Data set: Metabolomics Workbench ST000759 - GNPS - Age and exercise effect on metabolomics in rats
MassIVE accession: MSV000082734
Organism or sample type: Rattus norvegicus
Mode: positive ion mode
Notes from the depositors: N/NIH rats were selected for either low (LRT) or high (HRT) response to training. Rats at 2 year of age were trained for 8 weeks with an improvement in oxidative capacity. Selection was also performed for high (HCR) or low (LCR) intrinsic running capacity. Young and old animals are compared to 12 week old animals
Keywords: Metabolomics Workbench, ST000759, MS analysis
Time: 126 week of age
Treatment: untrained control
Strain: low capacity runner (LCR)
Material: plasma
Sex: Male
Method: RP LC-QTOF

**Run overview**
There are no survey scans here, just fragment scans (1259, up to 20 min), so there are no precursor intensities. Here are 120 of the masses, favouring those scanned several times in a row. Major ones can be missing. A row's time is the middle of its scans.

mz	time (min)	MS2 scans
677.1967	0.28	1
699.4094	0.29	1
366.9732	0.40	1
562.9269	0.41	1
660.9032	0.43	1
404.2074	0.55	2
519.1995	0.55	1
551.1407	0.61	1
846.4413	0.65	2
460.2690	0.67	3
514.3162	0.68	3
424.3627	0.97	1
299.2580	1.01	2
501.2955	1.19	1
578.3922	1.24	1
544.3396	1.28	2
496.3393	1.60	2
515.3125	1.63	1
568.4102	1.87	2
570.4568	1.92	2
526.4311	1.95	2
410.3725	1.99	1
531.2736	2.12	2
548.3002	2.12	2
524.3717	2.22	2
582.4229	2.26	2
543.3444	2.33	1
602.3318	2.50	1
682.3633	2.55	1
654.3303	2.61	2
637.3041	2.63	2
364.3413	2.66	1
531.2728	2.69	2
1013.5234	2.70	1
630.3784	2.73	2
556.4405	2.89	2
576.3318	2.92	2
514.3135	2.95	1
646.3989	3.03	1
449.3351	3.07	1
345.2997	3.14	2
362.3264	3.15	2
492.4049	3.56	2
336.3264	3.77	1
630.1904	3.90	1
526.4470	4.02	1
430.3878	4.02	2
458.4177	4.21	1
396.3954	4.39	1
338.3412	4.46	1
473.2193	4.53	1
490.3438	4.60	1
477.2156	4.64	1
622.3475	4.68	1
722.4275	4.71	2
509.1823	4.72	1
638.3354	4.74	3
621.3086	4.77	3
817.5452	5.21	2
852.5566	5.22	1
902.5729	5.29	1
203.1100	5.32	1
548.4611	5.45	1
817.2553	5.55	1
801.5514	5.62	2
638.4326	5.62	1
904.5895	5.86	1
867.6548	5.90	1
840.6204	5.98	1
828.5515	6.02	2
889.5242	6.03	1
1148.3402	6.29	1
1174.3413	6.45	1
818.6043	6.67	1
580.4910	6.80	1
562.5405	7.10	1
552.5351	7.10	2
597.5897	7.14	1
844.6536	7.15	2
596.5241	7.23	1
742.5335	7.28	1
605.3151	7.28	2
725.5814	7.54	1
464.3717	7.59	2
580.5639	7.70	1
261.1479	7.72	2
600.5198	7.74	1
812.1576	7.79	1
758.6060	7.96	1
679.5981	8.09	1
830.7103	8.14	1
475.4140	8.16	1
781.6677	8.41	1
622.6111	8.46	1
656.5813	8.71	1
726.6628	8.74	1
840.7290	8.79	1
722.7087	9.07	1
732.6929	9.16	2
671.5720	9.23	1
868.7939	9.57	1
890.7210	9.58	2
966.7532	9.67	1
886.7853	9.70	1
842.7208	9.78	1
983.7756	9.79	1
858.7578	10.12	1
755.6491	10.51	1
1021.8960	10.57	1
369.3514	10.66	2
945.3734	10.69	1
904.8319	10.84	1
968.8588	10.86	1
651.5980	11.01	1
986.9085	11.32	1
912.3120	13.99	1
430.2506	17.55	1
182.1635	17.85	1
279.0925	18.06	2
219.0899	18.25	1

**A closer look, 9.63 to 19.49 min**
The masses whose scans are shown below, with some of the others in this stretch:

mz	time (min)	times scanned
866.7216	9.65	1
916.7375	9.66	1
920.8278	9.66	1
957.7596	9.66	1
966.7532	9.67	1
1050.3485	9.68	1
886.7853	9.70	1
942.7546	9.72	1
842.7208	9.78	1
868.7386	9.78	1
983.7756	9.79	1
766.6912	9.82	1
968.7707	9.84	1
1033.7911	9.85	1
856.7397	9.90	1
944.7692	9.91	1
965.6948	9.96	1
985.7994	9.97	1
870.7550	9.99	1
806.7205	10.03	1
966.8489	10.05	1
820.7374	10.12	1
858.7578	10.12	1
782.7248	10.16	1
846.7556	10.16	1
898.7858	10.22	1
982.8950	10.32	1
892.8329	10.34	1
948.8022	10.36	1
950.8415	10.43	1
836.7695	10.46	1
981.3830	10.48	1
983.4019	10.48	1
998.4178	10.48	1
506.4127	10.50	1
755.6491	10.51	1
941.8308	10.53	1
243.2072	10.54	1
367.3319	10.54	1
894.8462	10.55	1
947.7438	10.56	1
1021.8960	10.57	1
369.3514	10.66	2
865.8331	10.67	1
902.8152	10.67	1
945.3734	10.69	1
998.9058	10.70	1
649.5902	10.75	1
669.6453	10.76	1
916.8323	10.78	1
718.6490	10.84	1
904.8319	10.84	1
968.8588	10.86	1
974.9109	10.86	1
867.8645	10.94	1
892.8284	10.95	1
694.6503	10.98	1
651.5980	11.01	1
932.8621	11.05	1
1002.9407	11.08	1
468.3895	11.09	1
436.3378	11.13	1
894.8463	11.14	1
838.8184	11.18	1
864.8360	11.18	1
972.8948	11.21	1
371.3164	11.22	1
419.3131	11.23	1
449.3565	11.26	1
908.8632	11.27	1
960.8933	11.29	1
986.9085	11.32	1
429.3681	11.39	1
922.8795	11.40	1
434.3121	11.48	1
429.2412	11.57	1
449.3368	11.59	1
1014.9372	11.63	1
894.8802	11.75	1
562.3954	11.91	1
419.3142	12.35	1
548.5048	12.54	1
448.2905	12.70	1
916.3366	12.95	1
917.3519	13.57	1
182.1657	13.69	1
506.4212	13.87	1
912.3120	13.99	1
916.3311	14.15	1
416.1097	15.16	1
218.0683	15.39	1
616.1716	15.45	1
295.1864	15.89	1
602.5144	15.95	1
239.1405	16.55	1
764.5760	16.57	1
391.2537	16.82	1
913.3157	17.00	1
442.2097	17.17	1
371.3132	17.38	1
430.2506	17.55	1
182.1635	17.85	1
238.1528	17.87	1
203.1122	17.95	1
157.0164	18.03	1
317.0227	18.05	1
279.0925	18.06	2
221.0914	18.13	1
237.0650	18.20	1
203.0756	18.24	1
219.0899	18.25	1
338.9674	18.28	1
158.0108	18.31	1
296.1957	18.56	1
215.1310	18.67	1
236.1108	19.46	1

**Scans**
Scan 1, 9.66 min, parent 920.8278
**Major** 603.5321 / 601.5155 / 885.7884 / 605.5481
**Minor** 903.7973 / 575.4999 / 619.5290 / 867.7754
Tentative composition C57H110NO7+.
Peak assignments:
  603.5321 C39H71O4+
  605.5481 C39H73O4+
  619.5290 C39H71O5+
  867.7754 C57H103O5+
  885.7884 C57H105O6+
  903.7973 C57H107O7+

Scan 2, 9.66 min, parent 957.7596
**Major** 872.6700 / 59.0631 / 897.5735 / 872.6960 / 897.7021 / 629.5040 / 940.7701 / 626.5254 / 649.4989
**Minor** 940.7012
Tentative composition C61H101N2O6+. Another ion of the same compound would help confirm this. Confidence 0.77.
Peak assignments:
  629.5040 C42H65N2O2+
  649.4989 C41H65N2O4+
  872.6700 C55H88N2O6+•
  872.6960 C60H90NO3+
  897.7021 C59H93O6+
  940.7701 C61H100N2O5+•

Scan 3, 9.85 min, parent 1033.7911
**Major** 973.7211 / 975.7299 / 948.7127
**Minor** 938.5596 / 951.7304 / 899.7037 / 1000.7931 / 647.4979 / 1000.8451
Tentative composition C67H105N2O6+. Another ion of the same compound would help confirm this. Confidence 0.82.
Peak assignments:
  948.7127 C62H94NO6+
  951.7304 C65H95N2O3+
  973.7211 C64H95NO6+•
  975.7299 C64H97NO6+•

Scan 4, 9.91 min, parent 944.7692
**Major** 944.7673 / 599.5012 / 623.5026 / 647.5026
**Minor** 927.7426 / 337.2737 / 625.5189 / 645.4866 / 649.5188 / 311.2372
[M+NH4]+ of TG 58:10, C61H98O6 (rule-based lipid annotation).
Peak assignments:
  311.2372 C22H31O+
  337.2737 C21H37O3+
  599.5012 C39H67O4+
  623.5026 C41H67O4+
  625.5189 C41H69O4+
  645.4866 C43H65O4+
  647.5026 C43H67O4+
  649.5188 C43H69O4+
  927.7426 C61H99O6+
  944.7673 C61H102NO6+ (precursor)

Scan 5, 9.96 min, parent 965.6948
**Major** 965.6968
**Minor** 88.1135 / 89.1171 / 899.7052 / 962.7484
Appears at about the same time as scan 4, and together they fit one molecule, C61H98O6, as [M+NH4]+ there and [M+K]+ here. So this ion is probably C61H98KO6+.

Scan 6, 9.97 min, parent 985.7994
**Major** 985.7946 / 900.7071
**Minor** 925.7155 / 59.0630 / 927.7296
Tentative composition C63H105N2O6+. Another ion of the same compound would help confirm this. Confidence 0.80.
Peak assignments:
  900.7071 C58H94NO6+
  925.7155 C60H95NO6+•
  985.7946 C63H105N2O6+ (precursor)

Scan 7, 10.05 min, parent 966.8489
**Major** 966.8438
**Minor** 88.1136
Tentative composition C62H112NO6+. A better scan would help confirm this.

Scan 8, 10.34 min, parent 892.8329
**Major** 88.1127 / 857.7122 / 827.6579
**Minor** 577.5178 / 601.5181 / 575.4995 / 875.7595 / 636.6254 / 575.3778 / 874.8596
Tentative composition C56H110NO6+. Confidence 0.84. Likely class: Glycerolipids. A better scan would help confirm this.
Peak assignments:
  577.5178 C37H69O4+
  636.6254 C41H82NO3+

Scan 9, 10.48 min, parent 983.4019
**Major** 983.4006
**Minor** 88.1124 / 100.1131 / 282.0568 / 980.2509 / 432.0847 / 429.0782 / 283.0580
Small ions: 100.1131 C6H14N+, 88.1124 C5H14N+.

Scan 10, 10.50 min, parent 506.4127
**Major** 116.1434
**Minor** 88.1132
Small ions: 116.1434 C7H18N+, 88.1132 C5H14N+.

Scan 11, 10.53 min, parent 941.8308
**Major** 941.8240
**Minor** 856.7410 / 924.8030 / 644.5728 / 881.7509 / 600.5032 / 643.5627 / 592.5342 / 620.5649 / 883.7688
Tentative composition C59H109N2O6+. Another ion of the same compound would help confirm this. Confidence 0.85.
Peak assignments:
  600.5032 C38H66NO4+
  856.7410 C54H98NO6+
  881.7509 C56H99NO6+•
  924.8030 C59H106NO6+
  941.8240 C59H109N2O6+ (precursor)

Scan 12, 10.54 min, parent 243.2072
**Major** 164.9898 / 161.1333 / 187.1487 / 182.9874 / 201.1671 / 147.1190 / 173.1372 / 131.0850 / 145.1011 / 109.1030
Unassigned.

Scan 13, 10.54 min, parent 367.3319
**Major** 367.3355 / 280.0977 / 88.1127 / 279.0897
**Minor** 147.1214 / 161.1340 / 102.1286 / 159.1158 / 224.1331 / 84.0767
Small ions: 102.1286 C6H16N+, 88.1127 C5H14N+.

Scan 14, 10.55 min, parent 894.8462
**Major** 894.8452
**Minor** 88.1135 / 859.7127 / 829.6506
Composition C56H112NO6+; not identified further. A better scan would help confirm this.

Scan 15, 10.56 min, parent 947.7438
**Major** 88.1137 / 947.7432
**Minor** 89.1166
Tentative composition C59H104KO6+. Another ion of the same compound would help confirm this.

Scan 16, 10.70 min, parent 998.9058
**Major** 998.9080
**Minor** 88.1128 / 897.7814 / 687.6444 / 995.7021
Tentative composition C64H120NO6+. A better scan would help confirm this. Confidence 0.76.

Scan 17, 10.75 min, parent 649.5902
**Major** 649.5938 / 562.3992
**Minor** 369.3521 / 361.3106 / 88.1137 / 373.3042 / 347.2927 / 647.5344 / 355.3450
Composition C45H77O2+; not identified further. A better scan would help confirm this.

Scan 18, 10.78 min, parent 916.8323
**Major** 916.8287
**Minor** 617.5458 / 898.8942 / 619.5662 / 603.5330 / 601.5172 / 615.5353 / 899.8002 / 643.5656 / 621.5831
Composition C58H110NO6+; not identified further. Confidence 1.00. Likely class: Glycerolipids.
Peak assignments:
  601.5172 C39H69O4+
  603.5330 C39H71O4+
  615.5353 C40H71O4+
  619.5662 C40H75O4+
  621.5831 C40H77O4+
  643.5656 C42H75O4+
  916.8287 C58H110NO6+ (precursor)

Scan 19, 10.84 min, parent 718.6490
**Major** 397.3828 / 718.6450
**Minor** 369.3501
[M+NH4]+ of C49H80O2; a weak lead is SE 29:1/20:4, CCC=CCC=CCC=CCC=CCCCCCCC(=O)OC1CCC2(C)C(=CCC3C2CCC2(C)C(C(C)CCC(CC)C(C)C)CCC32)C1 or something close to it. Confidence 0.62.
Peak assignments:
  369.3501 C27H45+
  397.3828 C29H49+
  718.6450 C49H84NO2+ (precursor)

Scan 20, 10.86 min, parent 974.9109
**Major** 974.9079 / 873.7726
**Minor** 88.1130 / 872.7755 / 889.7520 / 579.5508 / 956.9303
Tentative composition C62H120NO6+. A better scan would help confirm this.

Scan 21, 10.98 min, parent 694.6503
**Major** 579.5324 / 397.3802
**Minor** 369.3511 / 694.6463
Tentative composition C47H84NO2+. A better scan would help confirm this.

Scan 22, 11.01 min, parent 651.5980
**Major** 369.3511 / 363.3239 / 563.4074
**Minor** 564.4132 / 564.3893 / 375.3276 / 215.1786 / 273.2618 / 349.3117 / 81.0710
Small ions: 81.0710 C6H9+.

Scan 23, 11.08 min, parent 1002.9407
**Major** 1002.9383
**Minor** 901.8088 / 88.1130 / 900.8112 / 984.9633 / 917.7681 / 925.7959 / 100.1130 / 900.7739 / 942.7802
Tentative composition C64H124NO6+.

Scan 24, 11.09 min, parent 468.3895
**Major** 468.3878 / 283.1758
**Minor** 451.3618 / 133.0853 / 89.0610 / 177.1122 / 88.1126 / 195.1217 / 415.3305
[M+NH4]+ of C24H50O7; a weak lead is Hexaethylene glycol monododecyl ether, CCCCCCCCCCCCOCCOCCOCCOCCOCCOCCO or something close to it. Confidence 0.51.
Peak assignments:
  195.1217 C8H19O5+
  283.1758 C12H27O7+
  451.3618 C24H51O7+
  468.3878 C24H54NO7+ (precursor)
Possible structures for C24H50O7 [M+NH4]+ (probability):
  Hexaethylene glycol monododecyl ether, CCCCCCCCCCCCOCCOCCOCCOCCOCCOCCO, p=27%
  CCCCCCCCCCC(C)OCCOCCOCCOCCOCCOCCO (in silico), p=4%
  CCCCCCCC(CCCC)OCCOCCOCCOCCOCCOCCO, p=3%
  none of these, p=66%

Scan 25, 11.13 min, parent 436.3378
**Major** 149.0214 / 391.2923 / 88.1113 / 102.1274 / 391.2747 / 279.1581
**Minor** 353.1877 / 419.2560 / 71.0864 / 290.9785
Small ions: 102.1274 C6H16N+, 88.1113 C5H14N+, 71.0864 C5H11+.

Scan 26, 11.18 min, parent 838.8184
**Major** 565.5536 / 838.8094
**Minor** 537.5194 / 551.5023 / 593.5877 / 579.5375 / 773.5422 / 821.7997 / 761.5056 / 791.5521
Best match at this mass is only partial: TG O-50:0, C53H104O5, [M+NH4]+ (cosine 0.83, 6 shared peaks).

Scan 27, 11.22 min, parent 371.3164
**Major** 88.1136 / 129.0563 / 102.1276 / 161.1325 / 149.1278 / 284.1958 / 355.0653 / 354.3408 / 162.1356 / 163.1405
Small ions: 161.1325 C12H17+, 149.1278 C6H17N2O2+, 102.1276 C6H16N+.

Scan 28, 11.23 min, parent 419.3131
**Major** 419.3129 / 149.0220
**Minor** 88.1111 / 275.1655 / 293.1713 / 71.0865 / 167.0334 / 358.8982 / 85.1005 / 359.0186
Tentative composition C26H43O4+. A better scan would help confirm this.

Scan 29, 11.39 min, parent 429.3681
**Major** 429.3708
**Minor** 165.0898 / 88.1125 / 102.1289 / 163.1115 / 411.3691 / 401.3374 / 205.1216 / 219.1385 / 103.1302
Losses from the precursor: C2H4 to 401.3374. Small ions: 102.1289 C6H16N+, 88.1125 C5H14N+.

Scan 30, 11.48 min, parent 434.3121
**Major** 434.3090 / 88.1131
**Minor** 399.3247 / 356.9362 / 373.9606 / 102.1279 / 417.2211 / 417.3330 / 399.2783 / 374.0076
Small ions: 102.1279 C6H16N+, 88.1131 C5H14N+.

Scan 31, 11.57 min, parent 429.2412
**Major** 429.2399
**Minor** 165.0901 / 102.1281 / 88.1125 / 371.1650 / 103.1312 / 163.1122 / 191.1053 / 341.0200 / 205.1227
Small ions: 102.1281 C6H16N+, 88.1125 C5H14N+.

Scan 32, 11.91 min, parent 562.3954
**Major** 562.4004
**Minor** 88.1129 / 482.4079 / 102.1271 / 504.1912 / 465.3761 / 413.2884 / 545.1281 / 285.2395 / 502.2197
Small ions: 102.1271 C6H16N+, 88.1129 C5H14N+.

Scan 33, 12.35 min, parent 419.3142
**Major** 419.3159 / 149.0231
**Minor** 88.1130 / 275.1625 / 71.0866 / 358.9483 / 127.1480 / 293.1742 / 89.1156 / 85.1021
[M+H]+ of C26H42O4; a weak lead is Diisononyl phthalate, CC(C)CCCCCCOC(=O)c1ccccc1C(=O)OCCCCCCC(C)C or something close to it. A better scan would help confirm this. Confidence 0.51.
Peak assignments:
  71.0866 C5H11+
  85.1021 C6H13+
  127.1480 C9H19+
  149.0231 C8H5O3+
  293.1742 C17H25O4+
  419.3159 C26H43O4+ (precursor)

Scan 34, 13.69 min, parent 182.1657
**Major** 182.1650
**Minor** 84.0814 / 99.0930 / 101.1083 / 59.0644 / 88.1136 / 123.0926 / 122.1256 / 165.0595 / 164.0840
Tentative composition C10H20N3+. This spectrum alone may not be enough to confirm it.

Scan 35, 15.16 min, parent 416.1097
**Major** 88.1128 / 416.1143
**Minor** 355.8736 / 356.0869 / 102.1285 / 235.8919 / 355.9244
Small ions: 102.1285 C6H16N+, 88.1128 C5H14N+.

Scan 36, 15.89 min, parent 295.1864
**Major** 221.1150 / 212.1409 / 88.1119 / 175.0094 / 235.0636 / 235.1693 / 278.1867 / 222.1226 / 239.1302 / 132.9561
Small ions: 88.1119 C5H14N+.

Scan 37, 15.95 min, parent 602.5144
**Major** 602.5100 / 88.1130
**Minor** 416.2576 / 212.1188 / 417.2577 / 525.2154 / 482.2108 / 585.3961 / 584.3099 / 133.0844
Tentative formulas, best first: C38H68NO4+, score 0.42. Small ions: 88.1130 C5H14N+.

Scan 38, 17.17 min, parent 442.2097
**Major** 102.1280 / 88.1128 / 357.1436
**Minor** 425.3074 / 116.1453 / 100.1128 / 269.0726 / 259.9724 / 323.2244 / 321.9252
Small ions: 102.1280 C6H16N+, 100.1128 C6H14N+, 88.1128 C5H14N+.

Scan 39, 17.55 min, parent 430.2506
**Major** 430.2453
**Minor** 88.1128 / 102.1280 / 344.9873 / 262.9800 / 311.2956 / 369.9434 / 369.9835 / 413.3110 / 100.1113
Small ions: 102.1280 C6H16N+, 88.1128 C5H14N+.

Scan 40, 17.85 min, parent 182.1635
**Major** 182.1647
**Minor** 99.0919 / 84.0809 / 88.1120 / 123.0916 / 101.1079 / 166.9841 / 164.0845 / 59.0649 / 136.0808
Likely formula C10H19N3 ([M+H]+, ion C10H20N3+).

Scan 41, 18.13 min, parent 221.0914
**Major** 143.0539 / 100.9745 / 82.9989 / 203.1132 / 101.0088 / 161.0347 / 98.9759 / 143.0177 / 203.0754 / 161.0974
No annotation.

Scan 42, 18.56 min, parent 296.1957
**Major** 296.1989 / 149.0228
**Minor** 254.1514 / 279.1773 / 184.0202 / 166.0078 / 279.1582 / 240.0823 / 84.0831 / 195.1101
No confident match or formula.

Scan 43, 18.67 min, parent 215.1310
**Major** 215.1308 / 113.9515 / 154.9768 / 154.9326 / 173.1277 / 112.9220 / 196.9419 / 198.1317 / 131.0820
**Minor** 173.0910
Unknown.

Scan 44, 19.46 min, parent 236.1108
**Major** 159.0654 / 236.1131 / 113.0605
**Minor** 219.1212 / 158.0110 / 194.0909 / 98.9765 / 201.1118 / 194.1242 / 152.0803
Likely triacetin, CC(=O)OCC(COC(C)=O)OC(C)=O (C9H14O6, [M+NH4]+). Confidence 0.72.
Peak assignments:
  113.0605 C6H9O2+
  159.0654 C7H11O4+
  236.1131 C9H18NO6+ (precursor)
Possible structures for C9H14O6 [M+NH4]+ (probability):
  triacetin, CC(=O)OCC(COC(C)=O)OC(C)=O, p=72%
  none of these, p=28%

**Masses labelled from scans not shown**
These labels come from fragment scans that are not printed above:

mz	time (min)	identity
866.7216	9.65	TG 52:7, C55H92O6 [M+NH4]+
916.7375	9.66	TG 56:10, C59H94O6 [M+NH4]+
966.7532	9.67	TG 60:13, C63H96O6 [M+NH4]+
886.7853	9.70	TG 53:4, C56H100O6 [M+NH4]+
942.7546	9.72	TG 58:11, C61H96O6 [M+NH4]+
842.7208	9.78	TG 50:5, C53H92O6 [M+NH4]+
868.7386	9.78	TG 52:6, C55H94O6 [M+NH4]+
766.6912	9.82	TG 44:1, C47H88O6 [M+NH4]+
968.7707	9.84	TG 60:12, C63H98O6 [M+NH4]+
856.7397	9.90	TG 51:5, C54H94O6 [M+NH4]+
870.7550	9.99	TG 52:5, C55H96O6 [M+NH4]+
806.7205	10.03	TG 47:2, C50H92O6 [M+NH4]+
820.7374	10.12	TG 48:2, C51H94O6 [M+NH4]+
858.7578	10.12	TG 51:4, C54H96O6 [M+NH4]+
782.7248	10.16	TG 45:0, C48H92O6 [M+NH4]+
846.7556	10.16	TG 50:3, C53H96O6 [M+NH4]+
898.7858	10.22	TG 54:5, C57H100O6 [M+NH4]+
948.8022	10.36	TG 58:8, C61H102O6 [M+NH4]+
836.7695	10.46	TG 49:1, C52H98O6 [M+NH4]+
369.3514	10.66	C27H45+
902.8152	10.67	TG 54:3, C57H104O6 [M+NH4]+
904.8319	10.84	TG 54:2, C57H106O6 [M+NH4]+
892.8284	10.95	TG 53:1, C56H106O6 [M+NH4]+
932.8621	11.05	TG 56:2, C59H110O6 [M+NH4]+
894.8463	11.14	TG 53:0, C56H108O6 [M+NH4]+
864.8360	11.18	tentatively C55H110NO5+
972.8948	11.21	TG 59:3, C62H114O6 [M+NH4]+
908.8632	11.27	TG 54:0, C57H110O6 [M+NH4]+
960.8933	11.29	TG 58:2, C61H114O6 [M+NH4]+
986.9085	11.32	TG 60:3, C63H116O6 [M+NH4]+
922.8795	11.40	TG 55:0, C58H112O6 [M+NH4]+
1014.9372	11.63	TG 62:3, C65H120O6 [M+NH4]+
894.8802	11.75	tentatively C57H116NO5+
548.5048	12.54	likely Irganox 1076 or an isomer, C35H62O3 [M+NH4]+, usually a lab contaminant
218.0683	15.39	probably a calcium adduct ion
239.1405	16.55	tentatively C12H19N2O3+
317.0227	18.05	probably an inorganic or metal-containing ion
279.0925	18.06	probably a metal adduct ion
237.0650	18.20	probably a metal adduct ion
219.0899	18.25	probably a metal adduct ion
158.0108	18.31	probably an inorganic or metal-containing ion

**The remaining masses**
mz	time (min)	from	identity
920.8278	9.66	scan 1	tentatively C57H110NO7+
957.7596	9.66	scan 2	tentatively C61H101N2O6+
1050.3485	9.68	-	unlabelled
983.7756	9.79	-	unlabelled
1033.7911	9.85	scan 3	tentatively C67H105N2O6+
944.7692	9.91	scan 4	TG 58:10, C61H98O6 [M+NH4]+
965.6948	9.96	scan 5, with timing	probably [M+K]+ of the molecule that gives 944.7692 (TG 58:10)
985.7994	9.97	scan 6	tentatively C63H105N2O6+
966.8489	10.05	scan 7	tentatively C62H112NO6+
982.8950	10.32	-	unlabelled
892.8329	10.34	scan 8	tentatively C56H110NO6+
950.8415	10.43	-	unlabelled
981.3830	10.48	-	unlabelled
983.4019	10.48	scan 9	unlabelled
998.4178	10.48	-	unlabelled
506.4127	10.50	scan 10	unlabelled
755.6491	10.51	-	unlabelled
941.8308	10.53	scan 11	tentatively C59H109N2O6+
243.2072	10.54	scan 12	unlabelled
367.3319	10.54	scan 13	unlabelled
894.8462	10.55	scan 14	probably C56H112NO6+
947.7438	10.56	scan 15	tentatively C59H104KO6+
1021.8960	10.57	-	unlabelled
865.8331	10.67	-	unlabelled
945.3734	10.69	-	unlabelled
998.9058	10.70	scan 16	tentatively C64H120NO6+
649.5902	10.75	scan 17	probably C45H77O2+
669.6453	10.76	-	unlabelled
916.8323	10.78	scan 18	C58H110NO6+
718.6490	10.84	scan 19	tentatively SE 29:1/20:4 or an isomer, C49H80O2 [M+NH4]+
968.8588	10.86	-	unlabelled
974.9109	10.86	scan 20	tentatively C62H120NO6+
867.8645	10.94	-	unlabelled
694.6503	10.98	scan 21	tentatively C47H84NO2+
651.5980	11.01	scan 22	unlabelled
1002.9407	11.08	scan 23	tentatively C64H124NO6+
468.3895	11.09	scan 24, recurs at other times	tentatively Hexaethylene glycol monododecyl ether or an isomer, C24H50O7 [M+NH4]+, usually a lab contaminant (perhaps background, or a peak's tail)
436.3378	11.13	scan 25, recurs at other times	unlabelled (perhaps background, or a peak's tail)
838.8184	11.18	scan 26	unlabelled
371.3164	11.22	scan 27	unlabelled
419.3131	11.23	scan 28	tentatively C26H43O4+
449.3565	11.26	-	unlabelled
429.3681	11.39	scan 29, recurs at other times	unlabelled (perhaps background, or a peak's tail)
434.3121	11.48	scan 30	unlabelled
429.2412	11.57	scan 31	unlabelled
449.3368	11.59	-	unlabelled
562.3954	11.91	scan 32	unlabelled
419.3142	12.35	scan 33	tentatively Diisononyl phthalate or an isomer, C26H42O4 [M+H]+, usually a lab contaminant
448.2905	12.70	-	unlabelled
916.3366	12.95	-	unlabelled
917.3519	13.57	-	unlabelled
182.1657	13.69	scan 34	tentatively C10H20N3+
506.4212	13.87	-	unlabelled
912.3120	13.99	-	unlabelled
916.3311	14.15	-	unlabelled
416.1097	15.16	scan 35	unlabelled
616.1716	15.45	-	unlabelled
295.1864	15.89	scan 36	unlabelled
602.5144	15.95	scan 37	unlabelled
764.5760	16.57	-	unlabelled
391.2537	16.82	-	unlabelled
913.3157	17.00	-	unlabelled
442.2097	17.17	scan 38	unlabelled
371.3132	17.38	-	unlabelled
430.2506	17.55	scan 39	unlabelled
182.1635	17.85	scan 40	probably C10H19N3 [M+H]+
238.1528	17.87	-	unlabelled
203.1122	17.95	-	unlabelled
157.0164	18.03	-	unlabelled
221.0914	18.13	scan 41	unlabelled
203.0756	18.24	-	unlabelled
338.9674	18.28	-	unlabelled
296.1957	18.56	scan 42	unlabelled
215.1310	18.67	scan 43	unlabelled
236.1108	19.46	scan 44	likely triacetin, C9H14O6 [M+NH4]+

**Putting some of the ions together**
- At 9.91 min, 2 masses probably come from one molecule, TG 58:10 (C61H98O6): 944.7692 [M+NH4]+ and 965.6948 [M+K]+.